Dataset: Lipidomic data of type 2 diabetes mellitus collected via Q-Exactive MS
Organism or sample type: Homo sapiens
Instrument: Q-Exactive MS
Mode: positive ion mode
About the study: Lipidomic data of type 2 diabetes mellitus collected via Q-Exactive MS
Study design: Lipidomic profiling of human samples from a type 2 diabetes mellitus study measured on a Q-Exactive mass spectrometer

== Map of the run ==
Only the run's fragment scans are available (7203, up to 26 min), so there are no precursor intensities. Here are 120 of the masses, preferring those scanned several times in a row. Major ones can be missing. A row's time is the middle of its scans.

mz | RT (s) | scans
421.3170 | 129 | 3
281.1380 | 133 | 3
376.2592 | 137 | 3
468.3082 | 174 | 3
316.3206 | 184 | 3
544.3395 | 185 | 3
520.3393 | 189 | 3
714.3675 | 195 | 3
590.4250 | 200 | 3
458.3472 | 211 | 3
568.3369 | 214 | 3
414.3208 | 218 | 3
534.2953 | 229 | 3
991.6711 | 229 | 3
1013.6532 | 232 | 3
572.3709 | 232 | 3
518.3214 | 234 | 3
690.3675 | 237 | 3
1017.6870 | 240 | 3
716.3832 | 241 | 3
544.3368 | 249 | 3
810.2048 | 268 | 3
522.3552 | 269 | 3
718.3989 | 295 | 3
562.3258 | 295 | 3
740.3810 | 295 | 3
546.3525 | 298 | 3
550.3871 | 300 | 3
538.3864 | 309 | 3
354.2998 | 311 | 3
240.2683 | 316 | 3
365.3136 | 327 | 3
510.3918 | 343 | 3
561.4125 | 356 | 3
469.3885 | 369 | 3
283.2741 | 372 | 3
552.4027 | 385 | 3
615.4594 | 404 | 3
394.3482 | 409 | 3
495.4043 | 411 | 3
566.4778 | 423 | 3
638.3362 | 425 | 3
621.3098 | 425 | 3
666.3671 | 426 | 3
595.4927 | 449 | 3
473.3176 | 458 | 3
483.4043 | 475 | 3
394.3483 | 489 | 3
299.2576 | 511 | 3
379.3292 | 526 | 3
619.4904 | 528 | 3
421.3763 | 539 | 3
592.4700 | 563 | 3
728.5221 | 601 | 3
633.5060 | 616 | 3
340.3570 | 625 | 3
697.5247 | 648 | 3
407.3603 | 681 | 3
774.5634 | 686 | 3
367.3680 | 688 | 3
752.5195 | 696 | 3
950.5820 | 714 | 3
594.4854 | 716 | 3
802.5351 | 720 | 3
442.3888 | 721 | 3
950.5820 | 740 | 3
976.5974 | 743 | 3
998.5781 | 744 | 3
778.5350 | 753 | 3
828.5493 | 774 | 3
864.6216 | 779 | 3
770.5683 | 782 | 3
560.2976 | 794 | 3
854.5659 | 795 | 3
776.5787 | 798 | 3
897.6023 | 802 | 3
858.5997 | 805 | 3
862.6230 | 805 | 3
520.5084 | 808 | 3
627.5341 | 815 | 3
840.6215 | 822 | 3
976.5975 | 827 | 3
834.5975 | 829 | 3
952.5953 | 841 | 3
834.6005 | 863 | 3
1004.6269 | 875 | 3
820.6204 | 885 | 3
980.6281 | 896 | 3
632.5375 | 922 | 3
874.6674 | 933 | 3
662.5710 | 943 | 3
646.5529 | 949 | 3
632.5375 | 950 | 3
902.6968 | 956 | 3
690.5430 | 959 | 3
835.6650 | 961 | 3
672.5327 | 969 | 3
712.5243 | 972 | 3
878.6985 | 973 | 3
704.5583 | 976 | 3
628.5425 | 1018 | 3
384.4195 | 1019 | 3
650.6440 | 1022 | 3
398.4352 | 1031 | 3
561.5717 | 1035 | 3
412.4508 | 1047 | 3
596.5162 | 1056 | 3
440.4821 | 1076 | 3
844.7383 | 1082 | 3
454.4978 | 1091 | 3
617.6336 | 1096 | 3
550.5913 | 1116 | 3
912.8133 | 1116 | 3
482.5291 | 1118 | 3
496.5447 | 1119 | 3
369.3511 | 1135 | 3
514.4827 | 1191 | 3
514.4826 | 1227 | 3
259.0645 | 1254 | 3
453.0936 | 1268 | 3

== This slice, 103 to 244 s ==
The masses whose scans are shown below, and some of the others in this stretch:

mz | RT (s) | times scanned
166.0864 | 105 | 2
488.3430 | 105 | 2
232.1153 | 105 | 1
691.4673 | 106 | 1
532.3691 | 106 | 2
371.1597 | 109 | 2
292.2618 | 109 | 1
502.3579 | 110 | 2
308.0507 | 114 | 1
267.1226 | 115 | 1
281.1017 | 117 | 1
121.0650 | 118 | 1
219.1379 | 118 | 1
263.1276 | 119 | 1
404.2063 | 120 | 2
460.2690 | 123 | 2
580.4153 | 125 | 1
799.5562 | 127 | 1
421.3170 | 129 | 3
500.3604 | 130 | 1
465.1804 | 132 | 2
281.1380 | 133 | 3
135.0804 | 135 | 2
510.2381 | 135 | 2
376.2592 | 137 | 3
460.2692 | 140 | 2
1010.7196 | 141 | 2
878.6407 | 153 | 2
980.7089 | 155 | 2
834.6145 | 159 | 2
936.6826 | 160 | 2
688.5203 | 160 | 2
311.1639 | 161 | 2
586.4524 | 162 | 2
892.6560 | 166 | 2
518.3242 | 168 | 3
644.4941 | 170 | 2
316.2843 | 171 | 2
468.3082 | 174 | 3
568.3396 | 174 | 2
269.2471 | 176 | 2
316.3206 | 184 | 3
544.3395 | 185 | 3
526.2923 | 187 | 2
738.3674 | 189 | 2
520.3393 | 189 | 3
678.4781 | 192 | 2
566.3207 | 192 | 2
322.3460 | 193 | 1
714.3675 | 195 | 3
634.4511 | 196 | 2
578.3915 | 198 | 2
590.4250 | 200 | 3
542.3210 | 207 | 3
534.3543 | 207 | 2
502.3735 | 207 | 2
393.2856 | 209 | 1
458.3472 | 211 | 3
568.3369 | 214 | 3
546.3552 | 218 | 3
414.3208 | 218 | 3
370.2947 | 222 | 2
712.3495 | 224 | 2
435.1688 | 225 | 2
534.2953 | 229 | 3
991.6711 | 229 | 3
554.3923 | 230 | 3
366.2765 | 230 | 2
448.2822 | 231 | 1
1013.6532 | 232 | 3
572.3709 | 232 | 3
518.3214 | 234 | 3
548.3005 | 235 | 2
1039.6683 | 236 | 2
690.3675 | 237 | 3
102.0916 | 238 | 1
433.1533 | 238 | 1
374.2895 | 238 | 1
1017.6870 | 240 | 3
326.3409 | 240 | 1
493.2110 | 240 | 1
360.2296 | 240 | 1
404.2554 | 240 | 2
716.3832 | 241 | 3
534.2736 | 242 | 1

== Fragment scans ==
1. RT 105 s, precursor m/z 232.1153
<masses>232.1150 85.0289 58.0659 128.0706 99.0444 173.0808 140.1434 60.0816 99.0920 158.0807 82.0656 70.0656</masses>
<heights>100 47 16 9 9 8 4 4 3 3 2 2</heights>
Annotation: [M+Na]+ of C8H19NO5; best candidate, uncertain: bis-tris, OCCN(CCO)C(CO)(CO)CO. Another ion of the same compound would help confirm this. Confidence 0.50.
Peak formulas, by exact mass: m/z 232.1150 C8H19NNaO5+ precursor | m/z 173.0808 C8H13O4+ | m/z 158.0807 C7H12NO3+ | m/z 128.0706 C6H10NO2+ | m/z 99.0444 C5H7O2+ | m/z 85.0289 C4H5O2+ | m/z 82.0656 C5H8N+ | m/z 70.0656 C4H8N+ | m/z 60.0816 C3H10N+ | m/z 58.0659 C3H8N+

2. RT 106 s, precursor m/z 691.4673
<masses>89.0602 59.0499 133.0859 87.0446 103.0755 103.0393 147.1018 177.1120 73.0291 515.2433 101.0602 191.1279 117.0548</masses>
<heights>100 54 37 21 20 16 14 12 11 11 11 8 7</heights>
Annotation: Low-mass fragments fit 147.1018 C7H15O3+, 133.0859 C6H13O3+, 117.0548 C5H9O3+, 103.0755 C5H11O2+, 103.0393 C4H7O3+, 101.0602 C5H9O2+, 89.0602 C4H9O2+, 87.0446 C4H7O2+, 73.0291 C3H5O2+. Commonly read as 133.0859 (polyethylene glycol unit), 89.0602 (polyethylene glycol unit), though other structures fit.

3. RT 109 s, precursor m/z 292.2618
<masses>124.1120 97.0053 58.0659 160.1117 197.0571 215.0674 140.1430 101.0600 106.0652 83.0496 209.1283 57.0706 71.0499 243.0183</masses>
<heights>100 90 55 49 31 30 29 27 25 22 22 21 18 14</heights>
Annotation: Low-mass fragments fit 124.1120 C8H14N+, 106.0652 C7H8N+, 83.0496 C5H7O+.

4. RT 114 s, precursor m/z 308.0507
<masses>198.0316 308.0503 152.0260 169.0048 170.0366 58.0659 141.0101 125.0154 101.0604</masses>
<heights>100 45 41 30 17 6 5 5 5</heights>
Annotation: [M+H]+, C15H14ClNO2S, O=C(O)C(c1ccccc1Cl)N1CCc2sccc2C1, Clopidogrel carboxylic acid [level 2] Regioisomers cannot be ruled out by MS2.
Peak formulas, by exact mass: m/z 308.0503 C15H15ClNO2S+ precursor | m/z 198.0316 C9H9ClNO2+ | m/z 170.0366 C8H9ClNO+ | m/z 169.0048 C8H6ClO2+ (piece *C(C(=O)O)c1ccccc1Cl) | m/z 152.0260 C8H7ClN+ | m/z 141.0101 C7H6ClO+ | m/z 125.0154 C7H6Cl+ chlorobenzyl

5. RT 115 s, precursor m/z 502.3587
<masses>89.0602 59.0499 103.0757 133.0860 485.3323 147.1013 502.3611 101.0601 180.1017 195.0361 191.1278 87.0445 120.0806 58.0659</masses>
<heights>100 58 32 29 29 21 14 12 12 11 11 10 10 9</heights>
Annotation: C23H52NO10+; most likely C23H48O10 as [M+NH4]+. No structure assigned. Confidence 0.94.
Peak formulas, by exact mass: m/z 502.3611 C23H52NO10+ precursor | m/z 485.3323 C23H49O10+ | m/z 191.1278 C9H19O4+ | m/z 180.1017 C10H14NO2+ | m/z 147.1013 C7H15O3+ | m/z 133.0860 C6H13O3+ | m/z 103.0757 C5H11O2+ | m/z 101.0601 C5H9O2+ | m/z 89.0602 C4H9O2+ | m/z 87.0445 C4H7O2+ | m/z 59.0499 C3H7O+
Chance of each structure for C23H48O10 [M+NH4]+: CCCCOCCOCCOCCOCCOCCOCCOCCOCCOCCOC 20% | something else 80%

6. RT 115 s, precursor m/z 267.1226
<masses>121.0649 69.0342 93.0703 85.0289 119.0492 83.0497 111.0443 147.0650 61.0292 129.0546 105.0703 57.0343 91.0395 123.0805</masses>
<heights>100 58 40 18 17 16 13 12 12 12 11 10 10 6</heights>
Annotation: Ion formula C14H19O5+; adduct and structure open. Confidence 1.00.
Peak formulas, by exact mass: m/z 147.0650 C6H11O4+ | m/z 129.0546 C6H9O3+ | m/z 123.0805 C8H11O+ | m/z 121.0649 C8H9O+ | m/z 119.0492 C8H7O+ | m/z 111.0443 C6H7O2+ | m/z 105.0703 C8H9+ | m/z 93.0703 C7H9+ | m/z 91.0395 C3H7O3+ | m/z 85.0289 C4H5O2+ | m/z 83.0497 C5H7O+ | m/z 69.0342 C4H5O+ | m/z 61.0292 C2H5O2+ | m/z 57.0343 C3H5O+
Chance of each structure for C14H20O6 [M+H-H2O]+: Cc1ccc(C2OC(CO)C(O)C(C(O)CO)O2)cc1 6% | Cc1ccc(C2OCC(O)C(C(O)C(O)CO)O2)cc1 6% | something else 88%

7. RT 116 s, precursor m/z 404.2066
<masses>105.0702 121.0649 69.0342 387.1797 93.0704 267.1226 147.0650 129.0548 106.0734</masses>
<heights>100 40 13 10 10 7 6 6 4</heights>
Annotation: C22H30NO6+; most likely C22H26O6 as [M+NH4]+. No structure assigned. Confidence 0.97.
Peak formulas, by exact mass: m/z 267.1226 C14H19O5+ | m/z 147.0650 C6H11O4+ | m/z 129.0548 C6H9O3+ | m/z 121.0649 C8H9O+ | m/z 105.0702 C8H9+ | m/z 93.0704 C7H9+ | m/z 69.0342 C4H5O+
Chance of each structure for C22H26O6 [M+NH4]+: Cc1ccc(C2OC3COC(c4ccc(C)cc4)OC3C(C(O)CO)O2)cc1 47% | Cc1ccc(C2OCC(C(O)C(O)C3COC(c4ccc(C)cc4)O3)O2)cc1 9% | Cc1ccccc1C1OC2COC(c3ccccc3C)OC2C(C(O)CO)O1 4% | Cc1ccc(C2OCC(C3OC(c4ccc(C)cc4)OC3C(O)CO)O2)cc1 3% | something else 37%

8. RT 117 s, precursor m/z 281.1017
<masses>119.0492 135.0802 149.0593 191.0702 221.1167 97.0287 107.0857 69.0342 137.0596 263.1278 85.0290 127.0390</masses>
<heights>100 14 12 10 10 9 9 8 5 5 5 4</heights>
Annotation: Ion formula C14H17O6+; adduct and structure open. Confidence 0.99.
Peak formulas, by exact mass: m/z 191.0702 C11H11O3+ | m/z 149.0593 C9H9O2+ | m/z 137.0596 C8H9O2+ | m/z 135.0802 C9H11O+ | m/z 127.0390 C6H7O3+ | m/z 119.0492 C8H7O+ | m/z 107.0857 C8H11+ | m/z 97.0287 C5H5O2+ | m/z 85.0290 C4H5O2+ | m/z 69.0342 C4H5O+

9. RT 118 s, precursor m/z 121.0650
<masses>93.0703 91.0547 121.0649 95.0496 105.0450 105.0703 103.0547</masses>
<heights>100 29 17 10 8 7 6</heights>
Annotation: Ion formula C8H9O+; adduct and structure open. Possibly formed in the source. Confidence 1.00.
Peak formulas, by exact mass: m/z 121.0649 C8H9O+ precursor | m/z 103.0547 C8H7+ | m/z 95.0496 C6H7O+ | m/z 93.0703 C7H9+ | m/z 91.0547 C7H7+

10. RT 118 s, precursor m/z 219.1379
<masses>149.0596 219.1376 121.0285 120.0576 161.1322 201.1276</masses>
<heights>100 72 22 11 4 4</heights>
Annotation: Ion formula C14H19O2+; adduct and structure open. Confidence 1.00.
Peak formulas, by exact mass: m/z 219.1376 C14H19O2+ precursor | m/z 201.1276 C14H17O+ | m/z 161.1322 C12H17+ | m/z 149.0596 C9H9O2+ | m/z 121.0285 C7H5O2+ | m/z 120.0576 C8H8O+•

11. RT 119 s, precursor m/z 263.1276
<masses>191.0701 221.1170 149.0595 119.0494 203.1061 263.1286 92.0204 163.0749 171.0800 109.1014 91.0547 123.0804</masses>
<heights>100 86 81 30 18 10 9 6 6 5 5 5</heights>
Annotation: C15H19O4+; most likely C15H18O4 as [M+H]+. No structure assigned. Confidence 0.91.
Peak formulas, by exact mass: m/z 263.1286 C15H19O4+ precursor | m/z 221.1170 C13H17O3+ | m/z 191.0701 C11H11O3+ | m/z 171.0800 C12H11O+ | m/z 163.0749 C10H11O2+ | m/z 149.0595 C9H9O2+ | m/z 123.0804 C8H11O+ | m/z 119.0494 C8H7O+ | m/z 109.1014 C8H13+ | m/z 91.0547 C7H7+

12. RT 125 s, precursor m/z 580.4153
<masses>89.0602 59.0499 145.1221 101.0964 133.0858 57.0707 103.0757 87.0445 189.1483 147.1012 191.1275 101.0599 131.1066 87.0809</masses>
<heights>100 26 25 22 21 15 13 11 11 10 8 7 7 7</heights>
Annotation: Low-mass fragments fit 133.0858 C6H13O3+, 131.1066 C7H15O2+, 103.0757 C5H11O2+, 101.0964 C6H13O+, 101.0599 C5H9O2+, 89.0602 C4H9O2+, 87.0809 C5H11O+, 87.0445 C4H7O2+. Commonly read as 133.0858 (polyethylene glycol unit), 89.0602 (polyethylene glycol unit), though other structures fit.

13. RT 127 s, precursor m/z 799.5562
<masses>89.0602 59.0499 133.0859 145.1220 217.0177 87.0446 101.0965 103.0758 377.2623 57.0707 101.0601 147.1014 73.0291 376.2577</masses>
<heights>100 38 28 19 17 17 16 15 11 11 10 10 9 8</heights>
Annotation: Low-mass fragments fit 133.0859 C6H13O3+, 103.0758 C5H11O2+, 101.0965 C6H13O+, 101.0601 C5H9O2+, 89.0602 C4H9O2+, 87.0446 C4H7O2+, 73.0291 C3H5O2+. Commonly read as 133.0859 (polyethylene glycol unit), 89.0602 (polyethylene glycol unit), though other structures fit.

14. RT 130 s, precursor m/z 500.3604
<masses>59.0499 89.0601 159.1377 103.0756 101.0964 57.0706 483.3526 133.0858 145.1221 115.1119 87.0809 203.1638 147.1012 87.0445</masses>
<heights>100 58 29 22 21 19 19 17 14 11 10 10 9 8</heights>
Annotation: Low-mass fragments fit 133.0858 C6H13O3+, 115.1119 C7H15O+, 103.0756 C5H11O2+, 101.0964 C6H13O+, 89.0601 C4H9O2+, 87.0809 C5H11O+, 87.0445 C4H7O2+. Commonly read as 133.0858 (polyethylene glycol unit), 89.0601 (polyethylene glycol unit), though other structures fit.

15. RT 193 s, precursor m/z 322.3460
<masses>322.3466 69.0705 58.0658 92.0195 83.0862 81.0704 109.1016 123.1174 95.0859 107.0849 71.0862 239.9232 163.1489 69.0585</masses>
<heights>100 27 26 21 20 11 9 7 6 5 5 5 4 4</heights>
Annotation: Ion formula probably C22H44N+. Confidence 0.83.
Peak formulas, by exact mass: m/z 322.3466 C22H44N+ precursor | m/z 163.1489 C12H19+ | m/z 123.1174 C9H15+ | m/z 109.1016 C8H13+ | m/z 107.0849 C8H11+ | m/z 95.0859 C7H11+ | m/z 83.0862 C6H11+ | m/z 81.0704 C6H9+ | m/z 71.0862 C5H11+ | m/z 69.0705 C5H9+ | m/z 58.0658 C3H8N+

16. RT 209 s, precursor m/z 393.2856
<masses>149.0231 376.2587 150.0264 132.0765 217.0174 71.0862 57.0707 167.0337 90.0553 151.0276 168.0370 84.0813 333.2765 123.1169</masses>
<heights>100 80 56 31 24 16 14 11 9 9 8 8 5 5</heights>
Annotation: Low-mass fragments fit 90.0553 C3H8NO2+, 84.0813 C5H10N+, 71.0862 C5H11+.

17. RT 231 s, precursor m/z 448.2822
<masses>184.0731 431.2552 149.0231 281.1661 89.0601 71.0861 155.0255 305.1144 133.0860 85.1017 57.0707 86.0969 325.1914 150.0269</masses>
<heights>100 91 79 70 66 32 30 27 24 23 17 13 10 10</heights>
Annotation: Low-mass fragments fit 133.0860 C6H13O3+, 89.0601 C4H9O2+, 86.0969 C5H12N+, 85.1017 C6H13+, 71.0861 C5H11+. Commonly read as 133.0860 (polyethylene glycol unit), 89.0601 (polyethylene glycol unit), though other structures fit.

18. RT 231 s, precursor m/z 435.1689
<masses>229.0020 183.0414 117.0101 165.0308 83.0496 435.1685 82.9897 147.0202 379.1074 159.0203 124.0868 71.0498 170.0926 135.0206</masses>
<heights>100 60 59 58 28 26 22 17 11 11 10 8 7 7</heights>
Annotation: C19H33O7P2+; most likely C19H32O7P2 as [M+H]+. No structure assigned. Confidence 0.94.
Peak formulas, by exact mass: m/z 435.1685 C19H33O7P2+ precursor | m/z 379.1074 C15H25O7P2+ | m/z 165.0308 C5H10O4P+ | m/z 159.0203 C6H8O3P+ | m/z 147.0202 C5H8O3P+ | m/z 135.0206 C4H8O3P+ | m/z 83.0496 C5H7O+ | m/z 82.9897 H4O3P+ | m/z 71.0498 C4H7O+
Chance of each structure for C19H32O7P2 [M+H]+: CC(C)(C)c1ccc(OP2OCC(CO)(COP(O)O)CO2)c(C(C)(C)C)c1 (in silico) 20% | something else 80%

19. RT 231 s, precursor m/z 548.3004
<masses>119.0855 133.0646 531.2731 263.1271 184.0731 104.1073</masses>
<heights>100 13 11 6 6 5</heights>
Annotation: Ion formula probably C33H42NO6+. Confidence 0.57.
Peak formulas, by exact mass: m/z 133.0646 C9H9O+ | m/z 119.0855 C9H11+

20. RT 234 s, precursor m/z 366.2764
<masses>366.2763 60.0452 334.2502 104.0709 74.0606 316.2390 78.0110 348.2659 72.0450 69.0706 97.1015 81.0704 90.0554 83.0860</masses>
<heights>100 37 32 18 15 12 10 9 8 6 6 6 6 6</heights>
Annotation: Ion formula probably C19H41ClNO3+. Confidence 0.72.
Peak formulas, by exact mass: m/z 366.2763 C19H41ClNO3+ precursor | m/z 104.0709 C4H10NO2+ | m/z 97.1015 C7H13+ | m/z 90.0554 C3H8NO2+ | m/z 83.0860 C6H11+ | m/z 81.0704 C6H9+ | m/z 78.0110 C2H5ClN+ | m/z 74.0606 C3H8NO+ | m/z 72.0450 C3H6NO+ | m/z 69.0706 C5H9+ | m/z 60.0452 C2H6NO+

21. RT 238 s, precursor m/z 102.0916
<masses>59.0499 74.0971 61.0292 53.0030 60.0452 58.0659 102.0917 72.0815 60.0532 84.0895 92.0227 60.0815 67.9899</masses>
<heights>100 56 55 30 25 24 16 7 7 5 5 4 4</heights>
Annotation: Ion formula probably C5H12NO+. Confidence 0.90.
Peak formulas, by exact mass: m/z 102.0917 C5H12NO+ precursor | m/z 74.0971 C4H12N+ | m/z 72.0815 C4H10N+ | m/z 60.0815 C3H10N+ | m/z 60.0452 C2H6NO+ | m/z 59.0499 C3H7O+ | m/z 58.0659 C3H8N+

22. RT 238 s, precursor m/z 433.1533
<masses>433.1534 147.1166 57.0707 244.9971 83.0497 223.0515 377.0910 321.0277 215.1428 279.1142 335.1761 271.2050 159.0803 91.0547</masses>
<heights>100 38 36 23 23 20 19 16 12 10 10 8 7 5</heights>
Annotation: Neutral losses: C4H8 to 377.0910. Low-mass fragments fit 91.0547 C7H7+, 83.0497 C5H7O+.

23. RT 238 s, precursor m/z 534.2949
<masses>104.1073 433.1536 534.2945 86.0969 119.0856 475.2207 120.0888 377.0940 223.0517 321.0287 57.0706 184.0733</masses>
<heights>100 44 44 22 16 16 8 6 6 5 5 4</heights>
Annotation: Probably LPC 16:0, C24H50NO7P, as [M+K]+. Confidence 0.75.
Peak formulas, by exact mass: m/z 534.2945 C24H50KNO7P+ precursor | m/z 119.0856 C9H11+ | m/z 104.1073 C5H14NO+ | m/z 86.0969 C5H12N+ | m/z 57.0706 C4H9+

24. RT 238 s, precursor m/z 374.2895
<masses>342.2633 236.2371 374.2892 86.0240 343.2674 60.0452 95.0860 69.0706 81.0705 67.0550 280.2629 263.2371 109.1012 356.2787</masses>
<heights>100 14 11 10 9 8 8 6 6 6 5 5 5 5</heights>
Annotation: C20H40NO5+; most likely C20H39NO5 as [M+H]+. No structure assigned.

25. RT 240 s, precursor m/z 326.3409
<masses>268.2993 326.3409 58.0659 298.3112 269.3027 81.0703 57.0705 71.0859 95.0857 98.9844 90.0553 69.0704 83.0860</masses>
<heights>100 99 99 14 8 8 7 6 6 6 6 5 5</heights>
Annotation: Ion formula probably C21H44NO+. Confidence 0.66.
Peak formulas, by exact mass: m/z 326.3409 C21H44NO+ precursor | m/z 298.3112 C19H40NO+ | m/z 95.0857 C7H11+ | m/z 83.0860 C6H11+ | m/z 81.0703 C6H9+ | m/z 71.0859 C5H11+ | m/z 69.0704 C5H9+ | m/z 58.0659 C3H8N+ | m/z 57.0705 C4H9+

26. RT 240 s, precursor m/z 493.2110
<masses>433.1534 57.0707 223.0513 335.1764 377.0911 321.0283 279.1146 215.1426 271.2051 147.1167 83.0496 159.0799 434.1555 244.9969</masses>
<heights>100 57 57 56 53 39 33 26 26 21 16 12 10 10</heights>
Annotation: Low-mass fragments fit 147.1167 C11H15+, 83.0496 C5H7O+.

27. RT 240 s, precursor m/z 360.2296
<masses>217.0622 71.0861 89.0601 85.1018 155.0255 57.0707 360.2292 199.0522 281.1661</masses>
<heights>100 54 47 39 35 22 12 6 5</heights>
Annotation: C19H35ClNO3+; most likely C19H31ClO3 as [M+NH4]+. No structure assigned. Confidence 0.78.
Peak formulas, by exact mass: m/z 360.2292 C19H35ClNO3+ precursor | m/z 217.0622 C10H14ClO3+ | m/z 155.0255 C8H8ClO+ | m/z 85.1018 C6H13+ | m/z 71.0861 C5H11+ | m/z 57.0707 C4H9+

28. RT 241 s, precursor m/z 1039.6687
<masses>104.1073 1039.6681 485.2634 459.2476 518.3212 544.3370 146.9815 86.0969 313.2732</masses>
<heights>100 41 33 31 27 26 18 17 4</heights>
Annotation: Low-mass fragments fit 104.1073 C5H14NO+, 86.0969 C5H12N+. Commonly read as 104.1073 (choline), 86.0969 (leucine or isoleucine immonium), though other structures fit.

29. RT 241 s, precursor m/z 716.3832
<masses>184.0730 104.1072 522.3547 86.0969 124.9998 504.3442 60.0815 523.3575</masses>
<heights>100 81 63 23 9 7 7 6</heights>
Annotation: Low-mass fragments fit 104.1072 C5H14NO+, 86.0969 C5H12N+. Commonly read as 104.1072 (choline), though other structures fit.

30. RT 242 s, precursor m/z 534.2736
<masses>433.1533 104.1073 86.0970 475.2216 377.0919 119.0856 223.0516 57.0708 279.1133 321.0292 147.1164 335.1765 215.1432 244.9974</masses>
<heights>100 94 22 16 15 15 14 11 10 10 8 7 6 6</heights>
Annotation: Ranked ion formulas (unconfirmed): C25H44NO9S+, score 0.09. Low-mass fragments fit 119.0856 C9H11+, 104.1073 C5H14NO+, 86.0970 C5H12N+. Commonly read as 104.1073 (choline), though other structures fit.

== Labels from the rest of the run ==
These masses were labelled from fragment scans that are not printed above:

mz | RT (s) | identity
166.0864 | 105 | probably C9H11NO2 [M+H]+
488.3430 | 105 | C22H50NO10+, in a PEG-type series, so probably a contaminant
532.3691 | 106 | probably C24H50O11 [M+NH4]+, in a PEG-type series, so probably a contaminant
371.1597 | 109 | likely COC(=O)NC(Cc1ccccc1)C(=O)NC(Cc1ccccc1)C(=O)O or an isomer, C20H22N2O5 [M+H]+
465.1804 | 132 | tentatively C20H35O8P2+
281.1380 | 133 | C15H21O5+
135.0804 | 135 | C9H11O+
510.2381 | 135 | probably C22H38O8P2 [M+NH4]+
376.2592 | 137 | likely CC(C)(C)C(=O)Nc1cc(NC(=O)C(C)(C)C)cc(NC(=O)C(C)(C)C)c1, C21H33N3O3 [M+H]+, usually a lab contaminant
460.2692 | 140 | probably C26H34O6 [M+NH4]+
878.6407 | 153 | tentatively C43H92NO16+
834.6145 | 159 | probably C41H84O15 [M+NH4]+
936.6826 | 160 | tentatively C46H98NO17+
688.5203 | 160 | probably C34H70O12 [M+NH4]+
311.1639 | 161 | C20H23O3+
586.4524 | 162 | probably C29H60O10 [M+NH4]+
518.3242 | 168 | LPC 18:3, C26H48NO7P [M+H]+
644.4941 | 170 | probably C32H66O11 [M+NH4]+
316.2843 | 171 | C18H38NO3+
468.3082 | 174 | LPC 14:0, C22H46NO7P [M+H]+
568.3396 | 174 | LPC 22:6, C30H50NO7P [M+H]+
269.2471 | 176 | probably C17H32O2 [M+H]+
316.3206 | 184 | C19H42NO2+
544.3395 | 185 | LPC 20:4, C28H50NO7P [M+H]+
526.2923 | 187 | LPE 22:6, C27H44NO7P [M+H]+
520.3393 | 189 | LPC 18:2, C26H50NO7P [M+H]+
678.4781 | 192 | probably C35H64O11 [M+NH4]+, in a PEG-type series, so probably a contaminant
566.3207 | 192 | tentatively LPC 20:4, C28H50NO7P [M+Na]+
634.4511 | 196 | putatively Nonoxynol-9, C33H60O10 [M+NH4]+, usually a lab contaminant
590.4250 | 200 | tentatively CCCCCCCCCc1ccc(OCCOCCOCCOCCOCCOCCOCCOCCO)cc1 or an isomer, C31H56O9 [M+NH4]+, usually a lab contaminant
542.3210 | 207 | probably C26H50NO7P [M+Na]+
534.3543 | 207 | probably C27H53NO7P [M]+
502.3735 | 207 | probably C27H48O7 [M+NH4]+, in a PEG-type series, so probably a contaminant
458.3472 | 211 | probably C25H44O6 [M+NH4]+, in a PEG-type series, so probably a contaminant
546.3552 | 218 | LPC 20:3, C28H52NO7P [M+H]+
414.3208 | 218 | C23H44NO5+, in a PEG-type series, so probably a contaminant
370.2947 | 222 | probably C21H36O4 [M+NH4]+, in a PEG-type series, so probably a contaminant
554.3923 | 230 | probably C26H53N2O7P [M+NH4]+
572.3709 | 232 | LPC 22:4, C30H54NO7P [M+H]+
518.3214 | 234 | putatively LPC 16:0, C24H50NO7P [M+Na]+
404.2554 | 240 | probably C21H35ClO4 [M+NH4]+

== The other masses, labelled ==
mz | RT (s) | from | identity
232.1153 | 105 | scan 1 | tentatively bis-tris, C8H19NO5 [M+Na]+, usually a lab contaminant
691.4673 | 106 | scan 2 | not assigned
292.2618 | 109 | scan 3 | not assigned
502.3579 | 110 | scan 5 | probably C23H48O10 [M+NH4]+
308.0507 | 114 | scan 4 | putatively Clopidogrel carboxylic acid, C15H14ClNO2S [M+H]+
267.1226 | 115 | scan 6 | C14H19O5+
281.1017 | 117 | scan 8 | C14H17O6+
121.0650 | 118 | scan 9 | C8H9O+
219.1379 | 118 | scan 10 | C14H19O2+
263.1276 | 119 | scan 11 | probably C15H18O4 [M+H]+
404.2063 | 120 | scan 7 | probably C22H26O6 [M+NH4]+
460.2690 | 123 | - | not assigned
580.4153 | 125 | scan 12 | not assigned
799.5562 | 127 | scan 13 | not assigned
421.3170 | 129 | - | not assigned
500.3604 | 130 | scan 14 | not assigned
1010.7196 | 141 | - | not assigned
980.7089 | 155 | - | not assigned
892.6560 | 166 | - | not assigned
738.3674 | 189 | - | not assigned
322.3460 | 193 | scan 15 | tentatively C22H44N+
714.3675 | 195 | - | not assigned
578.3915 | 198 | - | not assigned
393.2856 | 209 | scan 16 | not assigned
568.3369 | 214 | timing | probably [M+Na]+ of the molecule that gives 546.3552 (LPC 20:3)
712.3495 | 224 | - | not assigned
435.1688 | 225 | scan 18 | probably C19H32O7P2 [M+H]+
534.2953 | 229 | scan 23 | likely LPC 16:0, C24H50NO7P [M+K]+
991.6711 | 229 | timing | probably [2M+H]+ of the molecule that gives 534.2953 (likely LPC 16:0)
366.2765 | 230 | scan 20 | tentatively C19H41ClNO3+
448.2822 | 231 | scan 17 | not assigned
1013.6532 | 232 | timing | probably [2M+Na]+ of the molecule that gives 534.2953 (likely LPC 16:0)
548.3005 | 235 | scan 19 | tentatively C33H42NO6+
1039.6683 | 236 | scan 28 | not assigned
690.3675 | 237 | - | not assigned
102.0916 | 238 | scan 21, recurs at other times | tentatively C5H12NO+ (perhaps background, or a peak's tail)
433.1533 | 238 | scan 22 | not assigned
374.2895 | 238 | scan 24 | probably C20H39NO5 [M+H]+
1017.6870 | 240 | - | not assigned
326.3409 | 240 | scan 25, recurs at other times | tentatively C21H44NO+ (perhaps background, or a peak's tail)
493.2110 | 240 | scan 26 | not assigned
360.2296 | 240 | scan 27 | probably C19H31ClO3 [M+NH4]+
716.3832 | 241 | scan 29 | not assigned
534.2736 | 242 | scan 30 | not assigned

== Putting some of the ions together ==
- At 218 s, 2 masses probably come from one molecule, LPC 20:3 (C28H52NO7P): 546.3552 [M+H]+ and 568.3369 [M+Na]+.
- At 229 s, 3 masses probably come from one molecule, likely LPC 16:0 (C24H50NO7P): 534.2953 [M+K]+, 991.6711 [2M+H]+ and 1013.6532 [2M+Na]+.